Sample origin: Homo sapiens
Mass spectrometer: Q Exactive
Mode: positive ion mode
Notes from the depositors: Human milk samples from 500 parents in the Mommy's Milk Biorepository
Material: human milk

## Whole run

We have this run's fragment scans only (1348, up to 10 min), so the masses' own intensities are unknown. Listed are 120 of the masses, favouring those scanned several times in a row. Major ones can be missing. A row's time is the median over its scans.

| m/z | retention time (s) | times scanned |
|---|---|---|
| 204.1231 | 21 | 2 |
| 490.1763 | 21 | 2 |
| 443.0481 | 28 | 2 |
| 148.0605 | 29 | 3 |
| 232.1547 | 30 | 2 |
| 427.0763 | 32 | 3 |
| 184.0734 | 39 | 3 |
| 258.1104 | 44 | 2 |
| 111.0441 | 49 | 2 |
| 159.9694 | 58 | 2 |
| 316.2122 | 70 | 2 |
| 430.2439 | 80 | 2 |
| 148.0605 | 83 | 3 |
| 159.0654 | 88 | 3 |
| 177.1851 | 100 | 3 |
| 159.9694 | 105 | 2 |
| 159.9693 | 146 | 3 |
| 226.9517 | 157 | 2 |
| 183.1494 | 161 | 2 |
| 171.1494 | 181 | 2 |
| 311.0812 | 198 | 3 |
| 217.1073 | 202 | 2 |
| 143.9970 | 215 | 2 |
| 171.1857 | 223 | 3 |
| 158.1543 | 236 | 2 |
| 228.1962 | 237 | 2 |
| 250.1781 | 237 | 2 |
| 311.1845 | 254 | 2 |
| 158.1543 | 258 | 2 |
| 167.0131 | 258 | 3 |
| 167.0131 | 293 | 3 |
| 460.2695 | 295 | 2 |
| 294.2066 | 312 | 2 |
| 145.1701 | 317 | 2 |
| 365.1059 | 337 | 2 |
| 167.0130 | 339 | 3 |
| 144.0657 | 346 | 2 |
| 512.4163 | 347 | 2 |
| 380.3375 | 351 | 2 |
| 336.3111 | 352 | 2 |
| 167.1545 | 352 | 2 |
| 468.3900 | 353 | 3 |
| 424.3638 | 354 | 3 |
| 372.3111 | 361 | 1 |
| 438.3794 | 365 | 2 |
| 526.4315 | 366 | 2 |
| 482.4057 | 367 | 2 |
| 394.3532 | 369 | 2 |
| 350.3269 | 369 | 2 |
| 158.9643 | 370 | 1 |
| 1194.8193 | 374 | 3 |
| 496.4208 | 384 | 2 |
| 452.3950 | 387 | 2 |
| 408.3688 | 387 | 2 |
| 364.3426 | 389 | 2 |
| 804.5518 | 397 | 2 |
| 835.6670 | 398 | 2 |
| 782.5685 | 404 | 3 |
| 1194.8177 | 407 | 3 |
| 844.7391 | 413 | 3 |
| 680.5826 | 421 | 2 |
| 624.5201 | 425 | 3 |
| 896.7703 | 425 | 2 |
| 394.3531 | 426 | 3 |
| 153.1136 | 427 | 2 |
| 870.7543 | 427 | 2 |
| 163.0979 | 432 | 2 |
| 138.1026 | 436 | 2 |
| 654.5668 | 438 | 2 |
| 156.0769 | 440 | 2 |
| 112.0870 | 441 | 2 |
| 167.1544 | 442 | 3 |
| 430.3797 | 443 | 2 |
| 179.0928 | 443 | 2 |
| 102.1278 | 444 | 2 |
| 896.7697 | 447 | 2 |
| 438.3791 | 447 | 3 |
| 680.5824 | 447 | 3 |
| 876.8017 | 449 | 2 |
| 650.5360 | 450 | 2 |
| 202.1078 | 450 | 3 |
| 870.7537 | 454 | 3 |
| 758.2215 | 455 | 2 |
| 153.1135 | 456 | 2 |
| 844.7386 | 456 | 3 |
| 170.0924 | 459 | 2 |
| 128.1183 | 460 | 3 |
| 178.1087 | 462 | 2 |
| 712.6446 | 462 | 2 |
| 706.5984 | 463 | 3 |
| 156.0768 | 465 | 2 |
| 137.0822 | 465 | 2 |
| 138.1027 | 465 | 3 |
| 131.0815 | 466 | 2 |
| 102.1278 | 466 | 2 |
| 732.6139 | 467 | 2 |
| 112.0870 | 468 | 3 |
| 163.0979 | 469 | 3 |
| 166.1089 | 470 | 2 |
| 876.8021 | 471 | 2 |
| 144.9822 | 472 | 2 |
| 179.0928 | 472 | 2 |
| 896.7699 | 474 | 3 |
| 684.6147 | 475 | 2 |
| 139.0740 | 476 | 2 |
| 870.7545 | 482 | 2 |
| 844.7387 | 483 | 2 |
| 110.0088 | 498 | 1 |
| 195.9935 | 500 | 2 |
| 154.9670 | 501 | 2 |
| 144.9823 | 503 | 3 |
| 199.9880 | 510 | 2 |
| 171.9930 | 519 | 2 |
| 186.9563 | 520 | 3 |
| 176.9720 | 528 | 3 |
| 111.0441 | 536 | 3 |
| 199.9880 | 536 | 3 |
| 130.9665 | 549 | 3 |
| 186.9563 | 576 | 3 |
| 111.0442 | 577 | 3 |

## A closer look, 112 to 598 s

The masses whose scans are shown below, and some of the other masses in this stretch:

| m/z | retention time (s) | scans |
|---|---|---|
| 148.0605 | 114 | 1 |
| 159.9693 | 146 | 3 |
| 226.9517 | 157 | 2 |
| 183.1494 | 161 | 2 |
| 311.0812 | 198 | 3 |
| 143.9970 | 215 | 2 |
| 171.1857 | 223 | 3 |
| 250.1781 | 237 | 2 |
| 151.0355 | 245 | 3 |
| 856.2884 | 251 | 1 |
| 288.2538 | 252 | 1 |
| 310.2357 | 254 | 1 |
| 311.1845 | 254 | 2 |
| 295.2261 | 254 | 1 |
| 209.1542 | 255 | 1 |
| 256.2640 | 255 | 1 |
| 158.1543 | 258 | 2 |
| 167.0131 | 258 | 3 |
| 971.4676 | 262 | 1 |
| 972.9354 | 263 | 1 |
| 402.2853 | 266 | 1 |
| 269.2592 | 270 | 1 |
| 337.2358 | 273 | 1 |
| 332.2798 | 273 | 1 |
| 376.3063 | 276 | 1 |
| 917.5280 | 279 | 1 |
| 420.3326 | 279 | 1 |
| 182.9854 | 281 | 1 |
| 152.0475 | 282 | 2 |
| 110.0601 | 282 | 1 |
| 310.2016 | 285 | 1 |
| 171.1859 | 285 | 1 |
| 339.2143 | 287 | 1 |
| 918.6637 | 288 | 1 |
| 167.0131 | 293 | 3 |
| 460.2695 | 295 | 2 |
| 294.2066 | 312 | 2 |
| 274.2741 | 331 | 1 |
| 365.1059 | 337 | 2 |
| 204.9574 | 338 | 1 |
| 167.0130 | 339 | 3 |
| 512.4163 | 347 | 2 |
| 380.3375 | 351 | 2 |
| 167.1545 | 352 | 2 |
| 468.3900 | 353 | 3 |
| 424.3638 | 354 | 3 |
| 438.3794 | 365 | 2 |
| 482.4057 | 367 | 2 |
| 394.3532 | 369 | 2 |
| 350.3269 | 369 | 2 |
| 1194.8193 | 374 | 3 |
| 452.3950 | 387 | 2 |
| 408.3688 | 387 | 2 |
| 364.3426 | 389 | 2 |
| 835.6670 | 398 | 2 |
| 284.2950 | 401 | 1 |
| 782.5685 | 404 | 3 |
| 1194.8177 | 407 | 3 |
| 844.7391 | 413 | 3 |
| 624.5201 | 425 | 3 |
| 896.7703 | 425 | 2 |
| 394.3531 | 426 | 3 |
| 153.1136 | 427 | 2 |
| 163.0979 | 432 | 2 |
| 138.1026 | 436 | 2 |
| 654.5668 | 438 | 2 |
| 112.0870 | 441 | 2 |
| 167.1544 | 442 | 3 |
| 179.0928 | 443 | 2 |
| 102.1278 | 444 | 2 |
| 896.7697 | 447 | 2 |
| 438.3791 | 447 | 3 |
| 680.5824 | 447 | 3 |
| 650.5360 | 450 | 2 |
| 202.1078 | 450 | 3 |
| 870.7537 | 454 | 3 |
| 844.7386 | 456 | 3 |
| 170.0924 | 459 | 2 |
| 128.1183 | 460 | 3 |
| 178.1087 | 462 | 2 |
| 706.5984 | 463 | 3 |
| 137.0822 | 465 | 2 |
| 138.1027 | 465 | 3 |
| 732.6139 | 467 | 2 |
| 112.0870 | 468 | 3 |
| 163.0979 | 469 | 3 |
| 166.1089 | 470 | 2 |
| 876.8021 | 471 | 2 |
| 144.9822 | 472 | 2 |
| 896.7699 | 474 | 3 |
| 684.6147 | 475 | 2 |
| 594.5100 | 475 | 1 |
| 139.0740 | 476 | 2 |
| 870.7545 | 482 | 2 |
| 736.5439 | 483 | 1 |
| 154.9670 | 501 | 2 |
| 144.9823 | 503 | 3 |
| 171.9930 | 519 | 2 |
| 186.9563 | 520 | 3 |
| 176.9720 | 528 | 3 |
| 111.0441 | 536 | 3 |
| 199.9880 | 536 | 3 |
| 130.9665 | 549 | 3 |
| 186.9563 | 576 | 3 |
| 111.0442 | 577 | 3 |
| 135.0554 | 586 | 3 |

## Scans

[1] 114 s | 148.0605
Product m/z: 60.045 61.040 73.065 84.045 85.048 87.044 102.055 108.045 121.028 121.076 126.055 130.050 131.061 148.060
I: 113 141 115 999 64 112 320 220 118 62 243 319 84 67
C5H10NO4+; most likely C5H9NO4 as [M+H]+. No structure assigned. Estimated probability 0.91.
Annotated peaks: 148.060 C5H10NO4+ precursor; 130.050 C5H8NO3+; 102.055 C4H8NO2+; 87.044 C4H7O2+; 84.045 C4H6NO+; 73.065 C4H9O+; 60.045 C2H6NO+
Chance of each structure for C5H9NO4 [M+H]+: 0.33 glutamic acid, NC(CCC(=O)O)C(=O)O; 0.12 4-Hydroxyglutamate semialdehyde, NC(CC(O)C=O)C(=O)O; 0.55 none of these

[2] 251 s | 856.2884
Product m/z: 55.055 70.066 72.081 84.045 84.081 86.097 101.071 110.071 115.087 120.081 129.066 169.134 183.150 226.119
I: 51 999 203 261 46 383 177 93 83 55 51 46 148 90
Fragments with one fitting formula: 129.066 C5H9N2O2+, 120.081 C8H10N+, 115.087 C5H11N2O+, 110.071 C5H8N3+, 101.071 C4H9N2O+, 86.097 C5H12N+, 84.045 C4H6NO+, 72.081 C4H10N+, 70.066 C4H8N+, 55.055 C4H7+. Commonly read as 86.097 (leucine or isoleucine immonium), 84.045 (glutamate or glutamine fragment), 70.066 (proline immonium), though other structures fit.

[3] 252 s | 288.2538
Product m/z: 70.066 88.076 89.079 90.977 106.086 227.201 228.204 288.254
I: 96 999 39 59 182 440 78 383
Lauryl diethanolamide, C16H33NO3, [M+H]+, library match (level 2). SMILES CCCCCCCCCCCC(=O)N(CCO)CCO The spectrum does not place double bonds or branches. Class: Lipids and lipid-like molecules > Fatty Acyls.
Annotated peaks: 288.254 C16H34NO3+ precursor; 227.201 C14H27O2+; 106.086 C4H12NO2+; 88.076 C4H10NO+; 70.066 C4H8N+

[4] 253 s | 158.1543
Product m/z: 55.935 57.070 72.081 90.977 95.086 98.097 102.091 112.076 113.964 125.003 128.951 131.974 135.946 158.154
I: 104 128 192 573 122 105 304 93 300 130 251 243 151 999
C9H20NO+; most likely C9H19NO as [M+H]+. No structure assigned.

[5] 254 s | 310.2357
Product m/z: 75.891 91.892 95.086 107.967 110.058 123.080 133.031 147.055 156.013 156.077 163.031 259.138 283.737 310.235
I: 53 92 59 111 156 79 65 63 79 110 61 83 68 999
Elutes with scan 3, and together they fit one molecule, C16H33NO3, as [M+H]+ there and [M+Na]+ here. So this ion is probably C16H33NNaO3+.

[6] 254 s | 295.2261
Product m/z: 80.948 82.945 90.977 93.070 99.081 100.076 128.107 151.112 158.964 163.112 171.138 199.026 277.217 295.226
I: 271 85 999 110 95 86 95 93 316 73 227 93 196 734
The ion is C18H31O3+. A better scan would help confirm this.

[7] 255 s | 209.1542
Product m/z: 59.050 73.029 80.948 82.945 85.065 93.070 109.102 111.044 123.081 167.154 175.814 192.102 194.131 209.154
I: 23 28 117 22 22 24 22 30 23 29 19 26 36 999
Tentative composition C13H21O2+. A better scan would help confirm this.

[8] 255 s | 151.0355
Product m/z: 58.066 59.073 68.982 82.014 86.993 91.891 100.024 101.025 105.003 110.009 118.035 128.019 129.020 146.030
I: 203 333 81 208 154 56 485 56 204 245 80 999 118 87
Likely magnesium adduct ion: MgC5H7N2O2+. A better scan would help confirm this. Estimated probability 0.77.

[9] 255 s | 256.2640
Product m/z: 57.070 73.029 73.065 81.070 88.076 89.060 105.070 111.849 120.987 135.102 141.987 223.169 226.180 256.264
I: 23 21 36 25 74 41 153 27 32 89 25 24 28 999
C16H34NO+; most likely C16H33NO as [M+H]+. No structure assigned.

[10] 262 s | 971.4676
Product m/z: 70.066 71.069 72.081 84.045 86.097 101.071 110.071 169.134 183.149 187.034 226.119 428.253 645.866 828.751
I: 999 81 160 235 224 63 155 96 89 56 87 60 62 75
Fragments with one fitting formula: 169.134 C9H17N2O+, 110.071 C5H8N3+, 101.071 C4H9N2O+, 86.097 C5H12N+, 84.045 C4H6NO+, 72.081 C4H10N+, 70.066 C4H8N+. Commonly read as 110.071 (histidine immonium), 86.097 (leucine or isoleucine immonium), 84.045 (glutamate or glutamine fragment), though other structures fit.

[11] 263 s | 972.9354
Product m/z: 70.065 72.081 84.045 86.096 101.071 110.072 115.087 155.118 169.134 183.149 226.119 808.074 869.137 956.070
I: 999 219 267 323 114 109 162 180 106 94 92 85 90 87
Fragments with one fitting formula: 169.134 C9H17N2O+, 155.118 C8H15N2O+, 115.087 C5H11N2O+, 110.072 C5H8N3+, 101.071 C4H9N2O+, 86.096 C5H12N+, 84.045 C4H6NO+, 72.081 C4H10N+, 70.065 C4H8N+. Commonly read as 86.096 (leucine or isoleucine immonium), 84.045 (glutamate or glutamine fragment), 70.065 (proline immonium), though other structures fit.

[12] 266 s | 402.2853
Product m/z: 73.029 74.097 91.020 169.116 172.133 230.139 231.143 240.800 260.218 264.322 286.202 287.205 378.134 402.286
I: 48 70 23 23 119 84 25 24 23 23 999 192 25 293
Candidate ion formulas, none certain: C21H40NO6+, score 0.55. Under C21H40NO6+: fragment formulas: 286.202 C15H28NO4+, 230.139 C11H20NO4+, 172.133 C9H18NO2+, 74.097 C4H12N+, 73.029 C3H5O2+.

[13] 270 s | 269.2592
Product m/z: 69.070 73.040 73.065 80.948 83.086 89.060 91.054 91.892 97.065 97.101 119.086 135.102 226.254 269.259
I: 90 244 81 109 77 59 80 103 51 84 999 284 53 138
The ion is C16H33N2O+. A better scan would help confirm this. Estimated probability 0.93.
Annotated peaks: 269.259 C16H33N2O+ precursor; 226.254 C15H32N+; 119.086 C9H11+; 97.101 C7H13+; 97.065 C6H9O+; 91.054 C7H7+; 83.086 C6H11+; 73.065 C4H9O+; 73.040 C2H5N2O+; 69.070 C5H9+

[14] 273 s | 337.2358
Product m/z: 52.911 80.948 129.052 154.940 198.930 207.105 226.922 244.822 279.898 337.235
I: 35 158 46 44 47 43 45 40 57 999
Tentative composition C18H34NaO4+. A better scan would help confirm this.

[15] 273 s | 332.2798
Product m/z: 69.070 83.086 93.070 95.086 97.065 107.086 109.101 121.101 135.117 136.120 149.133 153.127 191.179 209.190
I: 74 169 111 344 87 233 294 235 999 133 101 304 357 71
C18H38NO4+; most likely C18H34O4 as [M+NH4]+. No structure assigned. Estimated probability 0.88.
Annotated peaks: 153.127 C10H17O+; 149.133 C11H17+; 135.117 C10H15+; 121.101 C9H13+; 109.101 C8H13+; 107.086 C8H11+; 97.065 C6H9O+; 95.086 C7H11+; 93.070 C7H9+; 83.086 C6H11+; 69.070 C5H9+
Chance of each structure for C18H34O4 [M+NH4]+: 0.29 CC(C)CC(C)(C#CC(C)(CC(C)C)OCCO)OCCO; 0.71 none of these

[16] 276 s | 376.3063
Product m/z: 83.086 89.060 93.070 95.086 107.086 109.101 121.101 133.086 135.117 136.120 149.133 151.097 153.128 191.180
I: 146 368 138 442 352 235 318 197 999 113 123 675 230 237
C20H42NO5+; most likely C20H38O5 as [M+NH4]+. No structure assigned. Estimated probability 0.88.
Annotated peaks: 191.180 C14H23+; 153.128 C10H17O+; 151.097 C6H15O4+; 149.133 C11H17+; 135.117 C10H15+; 121.101 C9H13+; 109.101 C8H13+; 107.086 C8H11+; 95.086 C7H11+; 93.070 C7H9+; 83.086 C6H11+

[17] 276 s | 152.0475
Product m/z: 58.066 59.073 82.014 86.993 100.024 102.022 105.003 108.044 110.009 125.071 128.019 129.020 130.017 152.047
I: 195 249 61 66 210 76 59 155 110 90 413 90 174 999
Tentative composition C6H11KNO+. Another ion of the same compound would help confirm this.

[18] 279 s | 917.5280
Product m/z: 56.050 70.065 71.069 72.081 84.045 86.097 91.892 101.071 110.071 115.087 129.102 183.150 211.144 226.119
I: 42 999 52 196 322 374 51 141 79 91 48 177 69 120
Fragments with one fitting formula: 115.087 C5H11N2O+, 110.071 C5H8N3+, 101.071 C4H9N2O+, 86.097 C5H12N+, 84.045 C4H6NO+, 72.081 C4H10N+, 70.065 C4H8N+. Commonly read as 86.097 (leucine or isoleucine immonium), 84.045 (glutamate or glutamine fragment), 70.065 (proline immonium), though other structures fit.

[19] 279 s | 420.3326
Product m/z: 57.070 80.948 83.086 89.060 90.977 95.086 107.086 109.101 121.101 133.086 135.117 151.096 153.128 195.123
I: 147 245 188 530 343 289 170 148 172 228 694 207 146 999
C22H46NO6+; most likely C22H42O6 as [M+NH4]+. No structure assigned. A better scan would help confirm this. Estimated probability 0.85.
Annotated peaks: 195.123 C8H19O5+; 153.128 C10H17O+; 151.096 C6H15O4+; 135.117 C10H15+; 121.101 C9H13+; 109.101 C8H13+; 107.086 C8H11+; 95.086 C7H11+; 83.086 C6H11+; 57.070 C4H9+

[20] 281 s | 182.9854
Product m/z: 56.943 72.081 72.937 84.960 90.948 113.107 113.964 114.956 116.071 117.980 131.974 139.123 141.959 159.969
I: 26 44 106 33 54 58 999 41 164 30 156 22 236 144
Likely inorganic or metal-containing ion. Estimated probability 0.80.

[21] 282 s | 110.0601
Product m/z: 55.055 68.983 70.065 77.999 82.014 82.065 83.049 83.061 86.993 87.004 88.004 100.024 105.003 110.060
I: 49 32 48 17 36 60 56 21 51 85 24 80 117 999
Tentative composition C6H8NO+. A better scan would help confirm this.

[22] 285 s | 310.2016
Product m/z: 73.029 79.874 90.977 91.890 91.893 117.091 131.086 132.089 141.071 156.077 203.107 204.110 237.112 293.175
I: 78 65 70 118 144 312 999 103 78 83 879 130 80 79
C17H28NO4+; most likely C17H24O4 as [M+NH4]+. No structure assigned. Much of the strong signal is not assigned to this ion.

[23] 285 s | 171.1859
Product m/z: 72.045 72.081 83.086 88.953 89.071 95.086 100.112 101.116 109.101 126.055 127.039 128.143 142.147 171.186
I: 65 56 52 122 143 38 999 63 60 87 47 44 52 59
C10H23N2+; most likely C10H22N2 as [M+H]+. No structure assigned. A better scan would help confirm this. Estimated probability 0.84.
Annotated peaks: 171.186 C10H23N2+ precursor; 128.143 C8H18N+; 100.112 C6H14N+; 83.086 C6H11+; 72.081 C4H10N+

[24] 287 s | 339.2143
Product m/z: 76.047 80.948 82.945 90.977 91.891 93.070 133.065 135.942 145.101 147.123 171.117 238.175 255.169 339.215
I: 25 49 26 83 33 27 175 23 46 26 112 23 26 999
Tentative composition C17H32NaO5+.
Annotated peaks: 339.215 C17H32NaO5+ precursor; 171.117 C13H15+; 145.101 C11H13+; 133.065 C9H9O+; 93.070 C7H9+

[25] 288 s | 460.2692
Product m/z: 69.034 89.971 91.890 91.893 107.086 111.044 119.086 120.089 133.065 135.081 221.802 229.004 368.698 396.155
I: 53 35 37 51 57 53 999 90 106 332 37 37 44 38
C26H38NO6+; most likely C26H34O6 as [M+NH4]+. No structure assigned. A better scan would help confirm this. Estimated probability 0.76.
Annotated peaks: 135.081 C9H11O+; 133.065 C9H9O+; 119.086 C9H11+; 111.044 C6H7O2+; 107.086 C8H11+; 69.034 C4H5O+

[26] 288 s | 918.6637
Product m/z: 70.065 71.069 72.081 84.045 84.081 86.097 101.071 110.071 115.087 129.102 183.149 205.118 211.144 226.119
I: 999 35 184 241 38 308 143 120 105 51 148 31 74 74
Fragments with one fitting formula: 129.102 C6H13N2O+, 115.087 C5H11N2O+, 110.071 C5H8N3+, 101.071 C4H9N2O+, 86.097 C5H12N+, 84.045 C4H6NO+, 72.081 C4H10N+, 70.065 C4H8N+. Commonly read as 86.097 (leucine or isoleucine immonium), 84.045 (glutamate or glutamine fragment), 70.065 (proline immonium), though other structures fit.

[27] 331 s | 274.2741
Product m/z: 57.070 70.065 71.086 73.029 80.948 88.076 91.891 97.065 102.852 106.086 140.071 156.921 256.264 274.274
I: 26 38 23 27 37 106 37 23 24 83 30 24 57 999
[M+H]+ of C16H35NO2. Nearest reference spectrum Lauryldiethanolamine, CCCCCCCCCCCCN(CCO)CCO; the fit is partial, so an isomer is as likely. Chain isomers are possible.
Annotated peaks: 274.274 C16H36NO2+ precursor; 256.264 C16H34NO+; 106.086 C4H12NO2+; 88.076 C4H10NO+; 71.086 C5H11+; 70.065 C4H8N+; 57.070 C4H9+

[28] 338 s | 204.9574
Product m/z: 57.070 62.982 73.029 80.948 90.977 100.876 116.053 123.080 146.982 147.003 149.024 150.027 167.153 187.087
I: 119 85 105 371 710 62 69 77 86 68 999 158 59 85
Unknown.

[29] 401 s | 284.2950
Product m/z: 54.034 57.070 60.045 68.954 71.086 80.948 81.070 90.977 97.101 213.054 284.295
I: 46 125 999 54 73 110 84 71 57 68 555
C18H38NO+; most likely C18H37NO as [M+H]+. No structure assigned. Estimated probability 0.94.
Annotated peaks: 284.295 C18H38NO+ precursor; 97.101 C7H13+; 81.070 C6H9+; 71.086 C5H11+; 60.045 C2H6NO+; 57.070 C4H9+; 54.034 C3H4N+
Chance of each structure for C18H37NO [M+H]+: 0.40 N-hexadecylacetamide, CCCCCCCCCCCCCCCCNC(C)=O; 0.60 none of these

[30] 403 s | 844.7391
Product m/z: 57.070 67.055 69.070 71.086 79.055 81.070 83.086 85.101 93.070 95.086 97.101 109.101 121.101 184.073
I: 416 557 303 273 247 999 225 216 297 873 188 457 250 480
C53H98NO6+ fits the precursor's mass; [M+NH4]+ of C53H94O6. Structure not assigned.
Annotated peaks: 121.101 C9H13+; 109.101 C8H13+; 97.101 C7H13+; 95.086 C7H11+; 93.070 C7H9+; 85.101 C6H13+; 83.086 C6H11+; 81.070 C6H9+; 79.055 C6H7+; 71.086 C5H11+; 69.070 C5H9+; 67.055 C5H7+; 57.070 C4H9+

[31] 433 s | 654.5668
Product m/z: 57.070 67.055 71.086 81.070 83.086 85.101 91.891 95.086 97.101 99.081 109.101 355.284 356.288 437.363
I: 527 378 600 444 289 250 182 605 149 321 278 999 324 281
Level 3: TG 36:1 | C39H72O6 | [M+NH4]+. Only the total of carbons and double bonds is known.
Annotated peaks: 437.363 C27H49O4+; 355.284 C21H39O4+; 109.101 C8H13+; 99.081 C6H11O+; 97.101 C7H13+; 95.086 C7H11+; 85.101 C6H13+; 83.086 C6H11+; 81.070 C6H9+; 71.086 C5H11+; 67.055 C5H7+; 57.070 C4H9+

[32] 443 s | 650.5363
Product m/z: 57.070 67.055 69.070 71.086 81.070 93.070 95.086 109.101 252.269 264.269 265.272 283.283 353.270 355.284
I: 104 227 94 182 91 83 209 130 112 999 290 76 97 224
Candidate ion formulas, none certain: C39H72NO6+, score 0.77. Top candidate: [M+NH4]+ of C39H68O6. Under C39H72NO6+: assigned ions: 355.284 C21H39O4+, 353.270 C21H37O4+, 264.269 C18H34N+, 252.269 C17H34N+, 109.101 C8H13+, 95.086 C7H11+, 93.070 C7H9+, 81.070 C6H9+, 71.086 C5H11+, 69.070 C5H9+, 67.055 C5H7+, 57.070 C4H9+.

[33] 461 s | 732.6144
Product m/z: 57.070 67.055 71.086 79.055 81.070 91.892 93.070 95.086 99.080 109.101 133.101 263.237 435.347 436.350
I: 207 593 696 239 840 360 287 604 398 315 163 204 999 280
C45H82NO6+; most likely C45H78O6 as [M+NH4]+. No structure assigned. Estimated probability 0.74.
Annotated peaks: 435.347 C27H47O4+; 263.237 C18H31O+; 133.101 C10H13+; 109.101 C8H13+; 99.080 C6H11O+; 95.086 C7H11+; 93.070 C7H9+; 81.070 C6H9+; 79.055 C6H7+; 71.086 C5H11+; 67.055 C5H7+; 57.070 C4H9+

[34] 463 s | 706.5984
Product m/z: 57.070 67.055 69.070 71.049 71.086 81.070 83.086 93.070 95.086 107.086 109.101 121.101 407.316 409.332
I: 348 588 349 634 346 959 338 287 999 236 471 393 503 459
C43H80NO6+; most likely C43H76O6 as [M+NH4]+. No structure assigned. Estimated probability 0.92. Class: Glycerolipids.
Annotated peaks: 409.332 C25H45O4+; 407.316 C25H43O4+; 121.101 C9H13+; 109.101 C8H13+; 107.086 C8H11+; 95.086 C7H11+; 93.070 C7H9+; 83.086 C6H11+; 81.070 C6H9+; 71.086 C5H11+; 71.049 C4H7O+; 69.070 C5H9+; 67.055 C5H7+; 57.070 C4H9+

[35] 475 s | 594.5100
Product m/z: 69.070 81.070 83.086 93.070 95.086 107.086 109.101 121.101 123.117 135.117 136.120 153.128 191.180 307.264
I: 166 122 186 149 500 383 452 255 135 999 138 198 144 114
Tentative composition C36H68NO5+. Estimated probability 0.80.
Annotated peaks: 307.264 C20H35O2+; 191.180 C14H23+; 153.128 C10H17O+; 135.117 C10H15+; 123.117 C9H15+; 121.101 C9H13+; 109.101 C8H13+; 107.086 C8H11+; 95.086 C7H11+; 93.070 C7H9+; 83.086 C6H11+; 81.070 C6H9+; 69.070 C5H9+

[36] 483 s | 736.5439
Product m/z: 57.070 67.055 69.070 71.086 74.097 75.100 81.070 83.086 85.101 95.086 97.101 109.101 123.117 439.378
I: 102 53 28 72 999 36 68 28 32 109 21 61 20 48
Fragments with one fitting formula: 109.101 C8H13+, 95.086 C7H11+, 81.070 C6H9+, 74.097 C4H12N+, 71.086 C5H11+, 67.055 C5H7+. Candidate ion formulas, none certain: C46H75NO4P+, score 0.11.

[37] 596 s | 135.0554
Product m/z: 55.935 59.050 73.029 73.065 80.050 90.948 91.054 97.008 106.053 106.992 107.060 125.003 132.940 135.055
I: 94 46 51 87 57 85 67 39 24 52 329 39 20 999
The ion is C7H7N2O+.

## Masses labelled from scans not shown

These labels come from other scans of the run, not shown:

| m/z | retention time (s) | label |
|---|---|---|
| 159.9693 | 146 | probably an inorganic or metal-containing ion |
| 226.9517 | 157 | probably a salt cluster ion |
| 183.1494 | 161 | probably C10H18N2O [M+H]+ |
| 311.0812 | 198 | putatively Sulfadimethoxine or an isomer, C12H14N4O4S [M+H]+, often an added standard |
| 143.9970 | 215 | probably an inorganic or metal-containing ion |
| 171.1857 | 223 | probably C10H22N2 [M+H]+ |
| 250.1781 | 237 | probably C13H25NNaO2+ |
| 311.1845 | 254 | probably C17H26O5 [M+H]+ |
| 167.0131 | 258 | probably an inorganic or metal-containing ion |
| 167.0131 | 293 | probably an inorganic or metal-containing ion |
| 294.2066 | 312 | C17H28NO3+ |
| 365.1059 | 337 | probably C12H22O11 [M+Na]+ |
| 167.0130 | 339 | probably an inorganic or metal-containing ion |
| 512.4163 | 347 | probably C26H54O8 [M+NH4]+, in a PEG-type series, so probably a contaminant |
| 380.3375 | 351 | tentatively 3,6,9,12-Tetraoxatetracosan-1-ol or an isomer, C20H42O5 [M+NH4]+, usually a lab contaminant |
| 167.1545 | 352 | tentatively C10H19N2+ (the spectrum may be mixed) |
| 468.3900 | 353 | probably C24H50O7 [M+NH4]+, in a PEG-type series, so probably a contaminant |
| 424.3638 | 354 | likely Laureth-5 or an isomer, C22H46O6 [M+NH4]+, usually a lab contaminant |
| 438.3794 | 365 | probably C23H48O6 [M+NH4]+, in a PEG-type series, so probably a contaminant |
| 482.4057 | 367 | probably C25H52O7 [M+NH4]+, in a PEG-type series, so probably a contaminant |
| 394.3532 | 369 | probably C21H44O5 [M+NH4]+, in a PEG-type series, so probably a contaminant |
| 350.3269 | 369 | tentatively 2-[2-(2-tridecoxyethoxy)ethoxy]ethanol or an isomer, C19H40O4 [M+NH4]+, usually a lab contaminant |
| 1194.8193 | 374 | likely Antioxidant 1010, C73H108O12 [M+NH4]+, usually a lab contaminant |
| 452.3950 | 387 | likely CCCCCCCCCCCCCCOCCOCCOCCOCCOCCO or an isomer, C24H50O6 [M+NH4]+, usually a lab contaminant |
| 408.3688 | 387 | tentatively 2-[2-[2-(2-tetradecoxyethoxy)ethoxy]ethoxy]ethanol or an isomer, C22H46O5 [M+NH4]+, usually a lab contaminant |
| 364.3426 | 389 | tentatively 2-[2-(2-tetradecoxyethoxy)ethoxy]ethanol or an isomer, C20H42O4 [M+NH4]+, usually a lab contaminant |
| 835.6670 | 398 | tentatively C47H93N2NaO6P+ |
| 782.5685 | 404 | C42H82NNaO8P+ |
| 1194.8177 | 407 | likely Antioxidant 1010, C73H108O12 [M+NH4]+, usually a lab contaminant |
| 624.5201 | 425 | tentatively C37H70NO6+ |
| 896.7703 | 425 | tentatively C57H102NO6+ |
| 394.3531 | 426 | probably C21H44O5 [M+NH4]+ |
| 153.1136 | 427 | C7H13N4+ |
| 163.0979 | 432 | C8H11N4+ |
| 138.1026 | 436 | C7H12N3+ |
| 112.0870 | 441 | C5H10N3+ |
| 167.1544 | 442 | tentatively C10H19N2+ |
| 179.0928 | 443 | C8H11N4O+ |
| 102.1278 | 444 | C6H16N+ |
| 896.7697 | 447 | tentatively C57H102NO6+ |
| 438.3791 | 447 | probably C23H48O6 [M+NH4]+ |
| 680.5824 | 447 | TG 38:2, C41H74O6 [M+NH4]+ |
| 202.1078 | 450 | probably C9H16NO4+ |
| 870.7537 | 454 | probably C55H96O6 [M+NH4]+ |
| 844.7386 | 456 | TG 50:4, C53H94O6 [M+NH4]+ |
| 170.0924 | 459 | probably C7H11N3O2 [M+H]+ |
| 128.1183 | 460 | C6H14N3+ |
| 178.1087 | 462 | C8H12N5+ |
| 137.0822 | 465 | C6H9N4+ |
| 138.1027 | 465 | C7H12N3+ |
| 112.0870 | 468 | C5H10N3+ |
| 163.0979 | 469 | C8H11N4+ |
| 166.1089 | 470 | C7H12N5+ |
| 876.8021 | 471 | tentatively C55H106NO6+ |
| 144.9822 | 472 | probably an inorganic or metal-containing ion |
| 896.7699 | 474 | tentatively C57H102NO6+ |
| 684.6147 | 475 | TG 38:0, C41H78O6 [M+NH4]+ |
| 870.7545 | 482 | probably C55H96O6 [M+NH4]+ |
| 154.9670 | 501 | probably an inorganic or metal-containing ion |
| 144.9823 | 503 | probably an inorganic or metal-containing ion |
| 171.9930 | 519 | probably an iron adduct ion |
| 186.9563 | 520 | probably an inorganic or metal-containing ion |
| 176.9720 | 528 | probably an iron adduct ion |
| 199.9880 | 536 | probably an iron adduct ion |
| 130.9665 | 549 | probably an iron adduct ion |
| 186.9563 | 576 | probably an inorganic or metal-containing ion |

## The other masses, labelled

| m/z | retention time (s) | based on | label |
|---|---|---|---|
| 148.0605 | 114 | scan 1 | probably C5H9NO4 [M+H]+ |
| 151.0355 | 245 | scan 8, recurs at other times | probably a magnesium adduct ion (perhaps background, or a peak's tail) |
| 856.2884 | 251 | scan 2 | unknown |
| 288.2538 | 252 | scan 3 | putatively Lauryl diethanolamide or an isomer, C16H33NO3 [M+H]+, usually a lab contaminant |
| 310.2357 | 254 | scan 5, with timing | probably [M+Na]+ of the molecule that gives 288.2538 (putatively Lauryl diethanolamide or an isomer), usually a lab contaminant |
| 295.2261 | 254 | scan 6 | probably C18H31O3+ |
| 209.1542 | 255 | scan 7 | tentatively C13H21O2+ |
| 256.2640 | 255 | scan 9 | probably C16H33NO [M+H]+ |
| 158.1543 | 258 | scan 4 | probably C9H19NO [M+H]+ |
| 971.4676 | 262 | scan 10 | unknown |
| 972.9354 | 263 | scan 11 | unknown |
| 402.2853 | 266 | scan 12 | unknown |
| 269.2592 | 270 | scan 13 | probably C16H33N2O+ |
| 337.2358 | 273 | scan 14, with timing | probably [M+Na]+ of the molecule that gives 332.2798 (C18H34O4) |
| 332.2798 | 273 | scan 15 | probably C18H34O4 [M+NH4]+ |
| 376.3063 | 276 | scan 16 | probably C20H38O5 [M+NH4]+ |
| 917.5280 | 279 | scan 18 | unknown |
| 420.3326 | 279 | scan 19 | probably C22H42O6 [M+NH4]+ |
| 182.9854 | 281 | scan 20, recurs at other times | probably an inorganic or metal-containing ion (perhaps background, or a peak's tail) |
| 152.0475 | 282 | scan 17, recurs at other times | tentatively C6H11KNO+ (perhaps background, or a peak's tail) |
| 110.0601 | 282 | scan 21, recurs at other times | tentatively C6H8NO+ (perhaps background, or a peak's tail) |
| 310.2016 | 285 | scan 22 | probably C17H24O4 [M+NH4]+ (the spectrum may be mixed) |
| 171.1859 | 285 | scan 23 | probably C10H22N2 [M+H]+ |
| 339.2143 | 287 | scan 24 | tentatively C17H32NaO5+ |
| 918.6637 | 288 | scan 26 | unknown |
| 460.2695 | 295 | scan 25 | probably C26H34O6 [M+NH4]+ |
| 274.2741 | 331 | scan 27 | tentatively Lauryldiethanolamine or an isomer, C16H35NO2 [M+H]+, usually a lab contaminant |
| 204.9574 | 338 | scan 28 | unknown |
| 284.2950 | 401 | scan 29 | probably C18H37NO [M+H]+ |
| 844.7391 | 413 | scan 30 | probably C53H94O6 [M+NH4]+ |
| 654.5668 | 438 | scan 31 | TG 36:1, C39H72O6 [M+NH4]+ |
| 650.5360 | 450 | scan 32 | unknown |
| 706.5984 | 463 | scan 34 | probably C43H76O6 [M+NH4]+ |
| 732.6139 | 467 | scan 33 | probably C45H78O6 [M+NH4]+ |
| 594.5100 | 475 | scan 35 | tentatively C36H68NO5+ |
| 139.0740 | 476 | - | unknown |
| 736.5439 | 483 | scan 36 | unknown |
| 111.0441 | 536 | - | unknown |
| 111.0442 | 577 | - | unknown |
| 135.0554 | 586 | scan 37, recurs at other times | probably C7H7N2O+ (perhaps background, or a peak's tail) |

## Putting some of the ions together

- At 252 s, 2 masses probably come from one molecule, putatively Lauryl diethanolamide or an isomer (C16H33NO3), usually a lab contaminant: 288.2538 [M+H]+ and 310.2357 [M+Na]+.
- At 273 s, 2 masses probably come from one molecule, C18H34O4: 332.2798 [M+NH4]+ and 337.2358 [M+Na]+.